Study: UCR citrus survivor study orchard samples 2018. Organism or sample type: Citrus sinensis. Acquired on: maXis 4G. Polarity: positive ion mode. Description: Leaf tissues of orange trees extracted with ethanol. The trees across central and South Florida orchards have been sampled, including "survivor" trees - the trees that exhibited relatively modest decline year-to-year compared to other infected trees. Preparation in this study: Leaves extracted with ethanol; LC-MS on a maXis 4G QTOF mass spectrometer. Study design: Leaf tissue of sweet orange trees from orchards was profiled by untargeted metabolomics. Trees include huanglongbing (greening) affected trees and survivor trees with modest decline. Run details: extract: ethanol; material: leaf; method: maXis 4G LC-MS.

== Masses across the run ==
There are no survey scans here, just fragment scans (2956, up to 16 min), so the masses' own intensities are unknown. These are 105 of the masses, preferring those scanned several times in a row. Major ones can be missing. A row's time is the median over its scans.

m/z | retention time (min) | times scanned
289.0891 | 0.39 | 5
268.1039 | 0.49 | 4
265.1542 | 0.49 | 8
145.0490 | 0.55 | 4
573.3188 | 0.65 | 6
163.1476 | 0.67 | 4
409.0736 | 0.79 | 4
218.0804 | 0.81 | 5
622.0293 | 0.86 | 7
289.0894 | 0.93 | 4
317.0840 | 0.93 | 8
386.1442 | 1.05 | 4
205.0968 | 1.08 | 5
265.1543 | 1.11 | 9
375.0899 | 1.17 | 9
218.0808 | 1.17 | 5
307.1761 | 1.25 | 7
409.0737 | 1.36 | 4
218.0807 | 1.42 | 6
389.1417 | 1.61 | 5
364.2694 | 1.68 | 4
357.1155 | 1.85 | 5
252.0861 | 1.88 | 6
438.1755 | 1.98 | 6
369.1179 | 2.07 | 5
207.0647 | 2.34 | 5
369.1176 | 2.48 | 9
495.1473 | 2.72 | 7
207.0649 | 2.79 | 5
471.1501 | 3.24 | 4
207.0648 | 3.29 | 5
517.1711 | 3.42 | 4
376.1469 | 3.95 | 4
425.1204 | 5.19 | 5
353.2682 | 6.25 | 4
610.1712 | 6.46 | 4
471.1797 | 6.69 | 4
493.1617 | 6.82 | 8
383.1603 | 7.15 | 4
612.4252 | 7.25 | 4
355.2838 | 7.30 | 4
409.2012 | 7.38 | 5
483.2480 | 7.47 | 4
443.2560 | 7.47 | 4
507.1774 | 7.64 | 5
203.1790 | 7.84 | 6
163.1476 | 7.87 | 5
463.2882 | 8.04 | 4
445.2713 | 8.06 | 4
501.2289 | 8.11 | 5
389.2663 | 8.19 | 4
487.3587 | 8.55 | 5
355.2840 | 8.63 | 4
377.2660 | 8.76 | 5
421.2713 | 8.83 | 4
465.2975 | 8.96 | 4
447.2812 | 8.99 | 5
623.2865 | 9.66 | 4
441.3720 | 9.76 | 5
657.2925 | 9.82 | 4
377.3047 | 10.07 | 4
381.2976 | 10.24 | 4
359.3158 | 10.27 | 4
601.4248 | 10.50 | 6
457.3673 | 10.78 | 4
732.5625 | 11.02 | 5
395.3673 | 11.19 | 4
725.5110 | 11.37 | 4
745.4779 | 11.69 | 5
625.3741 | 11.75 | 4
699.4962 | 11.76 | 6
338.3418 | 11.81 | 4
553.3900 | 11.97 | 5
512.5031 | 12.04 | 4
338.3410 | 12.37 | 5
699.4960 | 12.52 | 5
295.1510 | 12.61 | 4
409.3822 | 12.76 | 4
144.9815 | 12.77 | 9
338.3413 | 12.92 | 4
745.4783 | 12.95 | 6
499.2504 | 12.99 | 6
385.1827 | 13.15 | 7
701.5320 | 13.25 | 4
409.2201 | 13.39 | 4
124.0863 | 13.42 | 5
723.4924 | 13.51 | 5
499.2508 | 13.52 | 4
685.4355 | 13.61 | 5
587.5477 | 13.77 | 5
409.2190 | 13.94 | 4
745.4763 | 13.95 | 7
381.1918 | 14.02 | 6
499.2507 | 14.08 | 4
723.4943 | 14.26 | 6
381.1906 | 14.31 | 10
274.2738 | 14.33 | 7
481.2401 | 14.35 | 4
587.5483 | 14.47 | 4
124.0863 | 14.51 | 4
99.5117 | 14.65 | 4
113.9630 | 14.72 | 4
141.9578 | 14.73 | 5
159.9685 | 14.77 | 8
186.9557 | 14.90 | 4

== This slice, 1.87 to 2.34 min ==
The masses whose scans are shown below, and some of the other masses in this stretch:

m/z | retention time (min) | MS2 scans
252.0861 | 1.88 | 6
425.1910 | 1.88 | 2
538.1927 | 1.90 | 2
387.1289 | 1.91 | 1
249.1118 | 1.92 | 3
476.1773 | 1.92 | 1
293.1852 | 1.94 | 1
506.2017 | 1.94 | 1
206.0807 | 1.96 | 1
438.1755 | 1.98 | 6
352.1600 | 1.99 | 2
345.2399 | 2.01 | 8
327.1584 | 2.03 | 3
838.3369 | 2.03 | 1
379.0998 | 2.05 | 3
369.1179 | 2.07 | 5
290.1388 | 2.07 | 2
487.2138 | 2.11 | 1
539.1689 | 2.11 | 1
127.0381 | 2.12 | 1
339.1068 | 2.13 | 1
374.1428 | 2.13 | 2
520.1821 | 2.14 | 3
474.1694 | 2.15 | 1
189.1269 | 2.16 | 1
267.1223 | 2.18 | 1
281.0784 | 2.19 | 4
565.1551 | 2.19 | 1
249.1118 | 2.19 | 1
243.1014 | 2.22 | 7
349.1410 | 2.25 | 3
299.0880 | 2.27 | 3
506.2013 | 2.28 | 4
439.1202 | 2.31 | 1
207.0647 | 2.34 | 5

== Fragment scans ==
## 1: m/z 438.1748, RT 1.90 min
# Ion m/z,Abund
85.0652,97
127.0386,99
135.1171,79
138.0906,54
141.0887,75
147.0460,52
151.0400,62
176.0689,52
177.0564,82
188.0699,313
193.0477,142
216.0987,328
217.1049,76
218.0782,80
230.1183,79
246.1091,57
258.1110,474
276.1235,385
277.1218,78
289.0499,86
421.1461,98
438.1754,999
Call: Composition C21H28NO9+; not identified further. A better scan would help confirm this.
Fragment ions: 85.0652: C5H9O+; 127.0386: C6H7O3+; 135.1171: C10H15+; 138.0906: C8H12NO+; 177.0564: C13H7N+•; 188.0699: C11H10NO2+; 258.1110: C15H16NO3+; 276.1235: C15H18NO4+; 277.1218: C19H17O2+; 421.1461: C21H25O9+ (NH3 lost); 438.1754: C21H28NO9+ precursor

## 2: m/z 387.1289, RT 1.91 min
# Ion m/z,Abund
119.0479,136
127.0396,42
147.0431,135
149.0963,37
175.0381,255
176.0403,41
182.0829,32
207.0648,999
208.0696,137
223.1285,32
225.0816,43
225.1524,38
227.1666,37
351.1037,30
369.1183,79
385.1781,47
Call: C17H23O10+; most likely C17H22O10 as [M+H]+. No structure assigned. Likely class: Cinnamic acids and derivatives.
Ranked candidates for C17H22O10 [M+H]+: COc1cc(C=CC(=O)OCC2OC(O)C(O)C(O)C2O)cc(OC)c1O, p=11%; Sinapoylhexoside, COc1cc(C=CC(=O)OC2OC(CO)C(O)C(O)C2O)cc(OC)c1O, p=10%; not listed, p=79%
Fragment ions: 119.0479: C8H7O+; 147.0431: C9H7O2+; 175.0381: C10H7O3+; 207.0648: C11H11O4+; 369.1183: C17H21O9+ (H2O lost)

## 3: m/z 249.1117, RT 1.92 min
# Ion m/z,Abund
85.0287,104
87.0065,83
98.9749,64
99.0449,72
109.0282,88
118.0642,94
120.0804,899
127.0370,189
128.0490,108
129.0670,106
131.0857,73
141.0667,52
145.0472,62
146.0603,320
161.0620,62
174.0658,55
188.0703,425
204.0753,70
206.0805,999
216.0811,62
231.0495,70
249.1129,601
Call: Small ions: 131.0857 C10H11+, 128.0490 C9H6N+, 120.0804 C8H10N+, 118.0642 C8H8N+, 109.0282 C6H5O2+, 87.0065 C3H3O3+, 85.0287 C4H5O2+.

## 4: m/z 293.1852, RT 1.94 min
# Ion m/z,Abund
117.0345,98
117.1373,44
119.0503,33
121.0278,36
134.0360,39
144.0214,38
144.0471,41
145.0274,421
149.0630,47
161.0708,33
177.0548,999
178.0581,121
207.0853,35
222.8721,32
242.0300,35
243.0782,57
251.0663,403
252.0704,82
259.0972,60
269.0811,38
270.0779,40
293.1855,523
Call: C16H25N2O3+; most likely C16H24N2O3 as [M+H]+. No structure assigned. Likely class: Cinnamic acids and derivatives. A better scan would help confirm this.
Ranked candidates for C16H24N2O3 [M+H]+: COc1cc(C=CC(=O)NCCCCCCN)ccc1O (in silico), p=6%; CNCCCCCNC(=O)C=Cc1ccc(O)c(OC)c1 (in silico), p=4%; not listed, p=90%
Fragment ions: 117.1373: C6H17N2+; 145.0274: C9H5O2+; 177.0548: C10H9O3+; 293.1855: C16H25N2O3+ precursor

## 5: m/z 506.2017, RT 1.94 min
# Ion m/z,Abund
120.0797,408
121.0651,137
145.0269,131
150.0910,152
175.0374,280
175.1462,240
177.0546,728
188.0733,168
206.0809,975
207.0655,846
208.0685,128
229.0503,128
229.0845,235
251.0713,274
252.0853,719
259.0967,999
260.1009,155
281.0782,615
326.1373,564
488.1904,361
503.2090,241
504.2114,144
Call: Best ion formula, uncertain: C25H32NO10+.
Fragment ions: 120.0797: C8H10N+; 121.0651: C8H9O+; 150.0910: C9H12NO+; 175.0374: C10H7O3+; 177.0546: C10H9O3+; 206.0809: C11H12NO3+; 207.0655: C11H11O4+; 229.0845: C14H13O3+; 252.0853: C12H14NO5+; 259.0967: C15H15O4+; 281.0782: C17H13O4+; 326.1373: C19H20NO4+; 488.1904: C25H30NO9+ (H2O lost)

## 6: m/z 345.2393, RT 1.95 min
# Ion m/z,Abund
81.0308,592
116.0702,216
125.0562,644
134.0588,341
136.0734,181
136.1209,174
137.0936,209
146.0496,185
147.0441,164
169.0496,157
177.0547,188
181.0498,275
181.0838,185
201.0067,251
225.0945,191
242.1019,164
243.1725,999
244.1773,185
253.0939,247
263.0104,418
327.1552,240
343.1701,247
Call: Best ion formula, uncertain: C20H34NaO3+. Some main peaks are unassigned, so the spectrum may be mixed.

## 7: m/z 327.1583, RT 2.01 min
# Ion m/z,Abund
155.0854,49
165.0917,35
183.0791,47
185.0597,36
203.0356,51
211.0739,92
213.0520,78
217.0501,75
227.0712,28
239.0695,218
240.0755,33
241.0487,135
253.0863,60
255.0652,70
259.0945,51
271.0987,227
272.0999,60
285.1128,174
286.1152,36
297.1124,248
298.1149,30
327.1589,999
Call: C20H23O4+; most likely C20H22O4 as [M+H]+. No structure assigned.
Ranked candidates for C20H22O4 [M+H]+: Dentatin, C=CC(C)(C)c1c2c(c(OC)c3ccc(=O)oc13)C=CC(C)(C)O2, p=29%; C=CC(C)(C)c1c(OC)c2c(c3ccc(=O)oc13)OC(C)(C)C=C2, p=17%; not listed, p=54%
Fragment ions: 155.0854: C12H11+; 183.0791: C13H11O+; 185.0597: C12H9O2+; 211.0739: C14H11O2+; 217.0501: C12H9O4+; 239.0695: C15H11O3+ (C5H12O lost); 241.0487: C14H9O4+ (C6H14 lost); 253.0863: C16H13O3+ (C4H10O lost); 255.0652: C15H11O4+ (C5H12 lost); 259.0945: C15H15O4+ (C5H8 lost); 285.1128: C17H17O4+ (C3H6 lost); 297.1124: C18H17O4+ (C2H6 lost); 327.1589: C20H23O4+ precursor

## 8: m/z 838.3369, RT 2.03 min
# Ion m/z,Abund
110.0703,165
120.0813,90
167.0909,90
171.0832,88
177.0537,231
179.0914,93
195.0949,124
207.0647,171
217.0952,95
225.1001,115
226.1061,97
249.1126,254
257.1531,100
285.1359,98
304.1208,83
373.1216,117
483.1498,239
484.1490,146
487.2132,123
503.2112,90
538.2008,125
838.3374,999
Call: Small ions: 120.0813 C8H10N+, 110.0703 C5H8N3+.

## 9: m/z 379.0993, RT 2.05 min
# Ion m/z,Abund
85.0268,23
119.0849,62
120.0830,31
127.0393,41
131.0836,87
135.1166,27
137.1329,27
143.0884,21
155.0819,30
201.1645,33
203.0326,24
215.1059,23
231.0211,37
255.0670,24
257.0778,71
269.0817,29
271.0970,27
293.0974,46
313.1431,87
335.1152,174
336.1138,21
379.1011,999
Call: Best ion formula, uncertain: C16H20NaO9+. A better scan would help confirm this.

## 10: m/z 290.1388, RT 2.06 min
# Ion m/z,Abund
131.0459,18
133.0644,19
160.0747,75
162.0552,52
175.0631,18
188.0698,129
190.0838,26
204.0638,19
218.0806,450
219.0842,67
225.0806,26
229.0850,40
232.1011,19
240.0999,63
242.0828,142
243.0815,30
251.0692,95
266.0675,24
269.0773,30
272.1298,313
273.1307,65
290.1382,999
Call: Best ion formula, uncertain: C16H20NO4+. A better scan would help confirm this.
Fragment ions: 133.0644: C9H9O+; 160.0747: C10H10NO+; 162.0552: C9H8NO2+; 188.0698: C11H10NO2+; 204.0638: C11H10NO3+ (C5H10O lost); 218.0806: C12H12NO3+ (C4H8O lost); 229.0850: C14H13O3+ (C2H7NO lost); 240.0999: C15H14NO2+; 290.1382: C16H20NO4+ precursor

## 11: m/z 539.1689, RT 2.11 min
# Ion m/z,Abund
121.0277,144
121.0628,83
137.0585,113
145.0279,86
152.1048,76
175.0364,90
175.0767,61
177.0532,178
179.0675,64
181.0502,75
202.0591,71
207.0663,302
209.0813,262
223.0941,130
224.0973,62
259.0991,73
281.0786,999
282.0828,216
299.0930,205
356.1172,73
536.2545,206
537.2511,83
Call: Best ion formula, uncertain: C30H28NaO8+.
Fragment ions: 121.0277: C7H5O2+; 121.0628: C6H10NaO+; 137.0585: C8H9O2+; 145.0279: C9H5O2+; 175.0364: C8H8NaO3+; 177.0532: C10H9O3+; 179.0675: C8H12NaO3+; 209.0813: C11H13O4+; 223.0941: C10H16NaO4+

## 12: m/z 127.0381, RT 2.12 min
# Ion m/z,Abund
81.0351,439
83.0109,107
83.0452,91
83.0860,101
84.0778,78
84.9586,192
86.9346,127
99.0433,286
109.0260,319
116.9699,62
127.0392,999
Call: Composition C6H7O3+; not identified further. A better scan would help confirm this.

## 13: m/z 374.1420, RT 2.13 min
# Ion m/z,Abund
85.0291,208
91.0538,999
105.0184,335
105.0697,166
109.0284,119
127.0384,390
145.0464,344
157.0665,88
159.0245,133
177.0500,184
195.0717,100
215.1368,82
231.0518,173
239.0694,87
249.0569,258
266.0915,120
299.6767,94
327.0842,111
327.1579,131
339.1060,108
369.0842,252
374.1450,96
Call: C16H24NO9+; most likely C16H20O9 as [M+NH4]+. No structure assigned. A better scan would help confirm this.
Ranked candidates for C16H20O9 [M+NH4]+: O=C(O)CC(=O)OCC1OC(OCc2ccccc2)C(O)C(O)C1O, p=10%; not listed, p=90%
Fragment ions: 91.0538: C7H7+; 105.0184: C3H5O4+; 105.0697: C8H9+; 109.0284: C6H5O2+; 127.0384: C6H7O3+; 239.0694: C15H11O3+; 339.1060: C16H19O8+ (H2O + NH3 lost); 374.1450: C16H24NO9+ precursor

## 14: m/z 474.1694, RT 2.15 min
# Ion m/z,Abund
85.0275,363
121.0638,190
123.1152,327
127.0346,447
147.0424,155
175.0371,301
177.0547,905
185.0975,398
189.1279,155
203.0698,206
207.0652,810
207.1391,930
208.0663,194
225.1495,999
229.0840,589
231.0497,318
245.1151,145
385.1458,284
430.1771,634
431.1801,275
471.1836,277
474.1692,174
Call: Losses from the precursor: CO2 to 430.1771. Small ions: 85.0275 C4H5O2+.

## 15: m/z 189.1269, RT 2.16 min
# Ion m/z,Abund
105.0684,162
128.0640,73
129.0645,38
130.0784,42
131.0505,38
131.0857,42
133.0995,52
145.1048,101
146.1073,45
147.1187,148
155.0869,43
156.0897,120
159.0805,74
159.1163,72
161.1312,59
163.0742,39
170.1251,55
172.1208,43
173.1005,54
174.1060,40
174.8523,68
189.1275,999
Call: Composition C13H17O+; not identified further.

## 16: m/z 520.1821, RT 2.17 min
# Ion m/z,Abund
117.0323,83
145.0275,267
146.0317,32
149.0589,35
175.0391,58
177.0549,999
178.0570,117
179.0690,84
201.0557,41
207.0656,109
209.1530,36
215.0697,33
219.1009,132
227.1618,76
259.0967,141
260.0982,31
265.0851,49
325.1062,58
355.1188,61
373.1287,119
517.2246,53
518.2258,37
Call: Best ion formula, uncertain: C25H30NO11+. A better scan would help confirm this.
Fragment ions: 117.0323: C8H5O+; 145.0275: C9H5O2+; 175.0391: C10H7O3+; 177.0549: C10H9O3+; 179.0690: C10H11O3+; 207.0656: C11H11O4+; 219.1009: C13H15O3+; 259.0967: C15H15O4+; 265.0851: C17H13O3+; 325.1062: C19H17O5+; 373.1287: C20H21O7+

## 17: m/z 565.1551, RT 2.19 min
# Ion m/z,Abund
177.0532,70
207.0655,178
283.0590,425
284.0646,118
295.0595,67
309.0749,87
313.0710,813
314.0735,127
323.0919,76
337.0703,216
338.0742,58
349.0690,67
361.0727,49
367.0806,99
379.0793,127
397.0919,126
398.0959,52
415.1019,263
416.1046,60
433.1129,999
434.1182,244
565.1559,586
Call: C26H29O14+; most likely C26H28O14 as [M+H]+. No structure assigned. Likely class: Flavonoids.
Ranked candidates for C26H28O14 [M+H]+: Isovitexin 2''-O-arabinoside, O=c1cc(-c2ccc(O)cc2)oc2cc(O)c(C3OC(CO)C(O)C(O)C3OC3OCC(O)C(O)C3O)c(O)c12, p=10%; O=c1cc(-c2ccc(O)cc2)oc2c(C3OC(CO)C(O)C(O)C3OC3OCC(O)C(O)C3O)c(O)cc(O)c12, p=6%; O=c1cc(-c2ccc(O)cc2)oc2c(C3OC(CO)C(O)C(O)C3OC3OC(CO)C(O)C3O)c(O)cc(O)c12, p=4%; not listed, p=80%
Fragment ions: 177.0532: C10H9O3+; 207.0655: C11H11O4+; 283.0590: C16H11O5+; 295.0595: C17H11O5+; 309.0749: C18H13O5+; 313.0710: C17H13O6+; 323.0919: C19H15O5+; 337.0703: C19H13O6+; 367.0806: C20H15O7+; 397.0919: C21H17O8+; 415.1019: C21H19O9+; 433.1129: C21H21O10+; 565.1559: C26H29O14+ precursor

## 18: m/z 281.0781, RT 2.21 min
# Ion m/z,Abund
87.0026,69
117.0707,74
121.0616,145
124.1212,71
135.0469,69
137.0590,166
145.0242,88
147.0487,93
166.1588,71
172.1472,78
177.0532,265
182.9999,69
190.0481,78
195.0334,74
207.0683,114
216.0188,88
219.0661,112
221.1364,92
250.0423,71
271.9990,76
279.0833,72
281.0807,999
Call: Not annotated.

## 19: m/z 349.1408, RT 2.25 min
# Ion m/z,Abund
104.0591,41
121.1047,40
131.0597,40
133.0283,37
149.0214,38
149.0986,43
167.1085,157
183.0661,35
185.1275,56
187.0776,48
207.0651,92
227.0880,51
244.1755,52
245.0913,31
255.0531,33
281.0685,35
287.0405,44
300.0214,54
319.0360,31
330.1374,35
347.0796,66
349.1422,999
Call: Composition C20H22NaO4+; not identified further. This ion alone may not settle the call.

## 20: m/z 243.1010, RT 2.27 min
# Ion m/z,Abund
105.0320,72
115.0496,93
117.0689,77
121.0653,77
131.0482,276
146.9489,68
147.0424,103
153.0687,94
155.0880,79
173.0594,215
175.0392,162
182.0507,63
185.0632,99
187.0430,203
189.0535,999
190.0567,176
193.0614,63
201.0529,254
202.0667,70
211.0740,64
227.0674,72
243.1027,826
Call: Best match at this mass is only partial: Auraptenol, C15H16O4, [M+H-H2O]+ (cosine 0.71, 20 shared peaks). Ranked ion formulas (unconfirmed): C15H15O3+ 0.83. Under C15H15O3+: assigned ions: 211.0740 C14H11O2+, 201.0529 C12H9O3+, 189.0535 C11H9O3+, 175.0392 C10H7O3+, 173.0594 C11H9O2+, 153.0687 C12H9+, 131.0482 C9H7O+, 121.0653 C8H9O+, 117.0689 C9H9+. Losses from the precursor: C3H6 to 201.0529, C5H8 to 175.0392.

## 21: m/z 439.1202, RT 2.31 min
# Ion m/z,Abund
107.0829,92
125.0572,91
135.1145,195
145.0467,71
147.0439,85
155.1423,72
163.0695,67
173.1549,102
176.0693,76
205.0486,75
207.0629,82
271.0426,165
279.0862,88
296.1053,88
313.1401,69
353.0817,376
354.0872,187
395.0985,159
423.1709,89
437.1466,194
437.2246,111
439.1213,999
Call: Best ion formula, uncertain: C18H24NaO11+.

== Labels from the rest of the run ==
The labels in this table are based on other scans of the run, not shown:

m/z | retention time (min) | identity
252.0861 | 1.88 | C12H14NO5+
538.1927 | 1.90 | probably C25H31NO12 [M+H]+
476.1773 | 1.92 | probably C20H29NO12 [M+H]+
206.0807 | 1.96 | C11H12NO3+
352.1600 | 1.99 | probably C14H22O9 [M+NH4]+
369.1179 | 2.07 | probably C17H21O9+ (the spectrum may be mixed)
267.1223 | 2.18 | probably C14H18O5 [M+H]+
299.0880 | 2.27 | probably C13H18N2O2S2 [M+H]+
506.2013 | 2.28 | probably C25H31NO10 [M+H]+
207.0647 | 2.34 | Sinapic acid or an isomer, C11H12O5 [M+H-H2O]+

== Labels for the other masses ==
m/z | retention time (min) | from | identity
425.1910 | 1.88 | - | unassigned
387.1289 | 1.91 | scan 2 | probably C17H22O10 [M+H]+
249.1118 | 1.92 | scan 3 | unassigned
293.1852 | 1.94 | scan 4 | probably C16H24N2O3 [M+H]+
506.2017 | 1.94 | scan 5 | tentatively C25H32NO10+
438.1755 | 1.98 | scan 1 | probably C21H28NO9+
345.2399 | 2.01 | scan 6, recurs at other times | tentatively C20H34NaO3+ (the spectrum may be mixed) (perhaps background, or a peak's tail)
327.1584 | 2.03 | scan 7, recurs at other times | probably C20H22O4 [M+H]+ (perhaps background, or a peak's tail)
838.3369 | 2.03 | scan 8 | unassigned
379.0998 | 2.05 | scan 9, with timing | probably [M+Na]+ of the molecule that gives 374.1428 (C16H20O9)
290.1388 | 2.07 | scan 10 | tentatively C16H20NO4+
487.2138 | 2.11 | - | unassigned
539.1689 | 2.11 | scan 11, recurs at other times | tentatively C30H28NaO8+ (perhaps background, or a peak's tail)
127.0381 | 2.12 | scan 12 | probably C6H7O3+
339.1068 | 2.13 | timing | probably [M+H-H2O]+ of the molecule that gives 374.1428 (C16H20O9)
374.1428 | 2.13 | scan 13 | probably C16H20O9 [M+NH4]+
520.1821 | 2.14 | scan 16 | tentatively C25H30NO11+
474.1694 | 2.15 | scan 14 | unassigned
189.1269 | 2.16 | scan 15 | probably C13H17O+
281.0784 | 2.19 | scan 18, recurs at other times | unassigned (perhaps background, or a peak's tail)
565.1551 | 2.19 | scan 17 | probably C26H28O14 [M+H]+
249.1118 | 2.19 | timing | probably [M+H-H2O]+ of the molecule that gives 267.1223 (C14H18O5)
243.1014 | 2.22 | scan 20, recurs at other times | unassigned (perhaps background, or a peak's tail)
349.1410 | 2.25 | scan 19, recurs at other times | probably C20H22NaO4+ (perhaps background, or a peak's tail)
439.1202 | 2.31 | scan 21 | tentatively C18H24NaO11+

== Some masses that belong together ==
- At 2.13 min, 3 masses probably come from one molecule, C16H20O9: 374.1428 [M+NH4]+, 379.0998 [M+Na]+ and 339.1068 [M+H-H2O]+.
- At 2.18 min, 2 masses probably come from one molecule, C14H18O5: 267.1223 [M+H]+ and 249.1118 [M+H-H2O]+.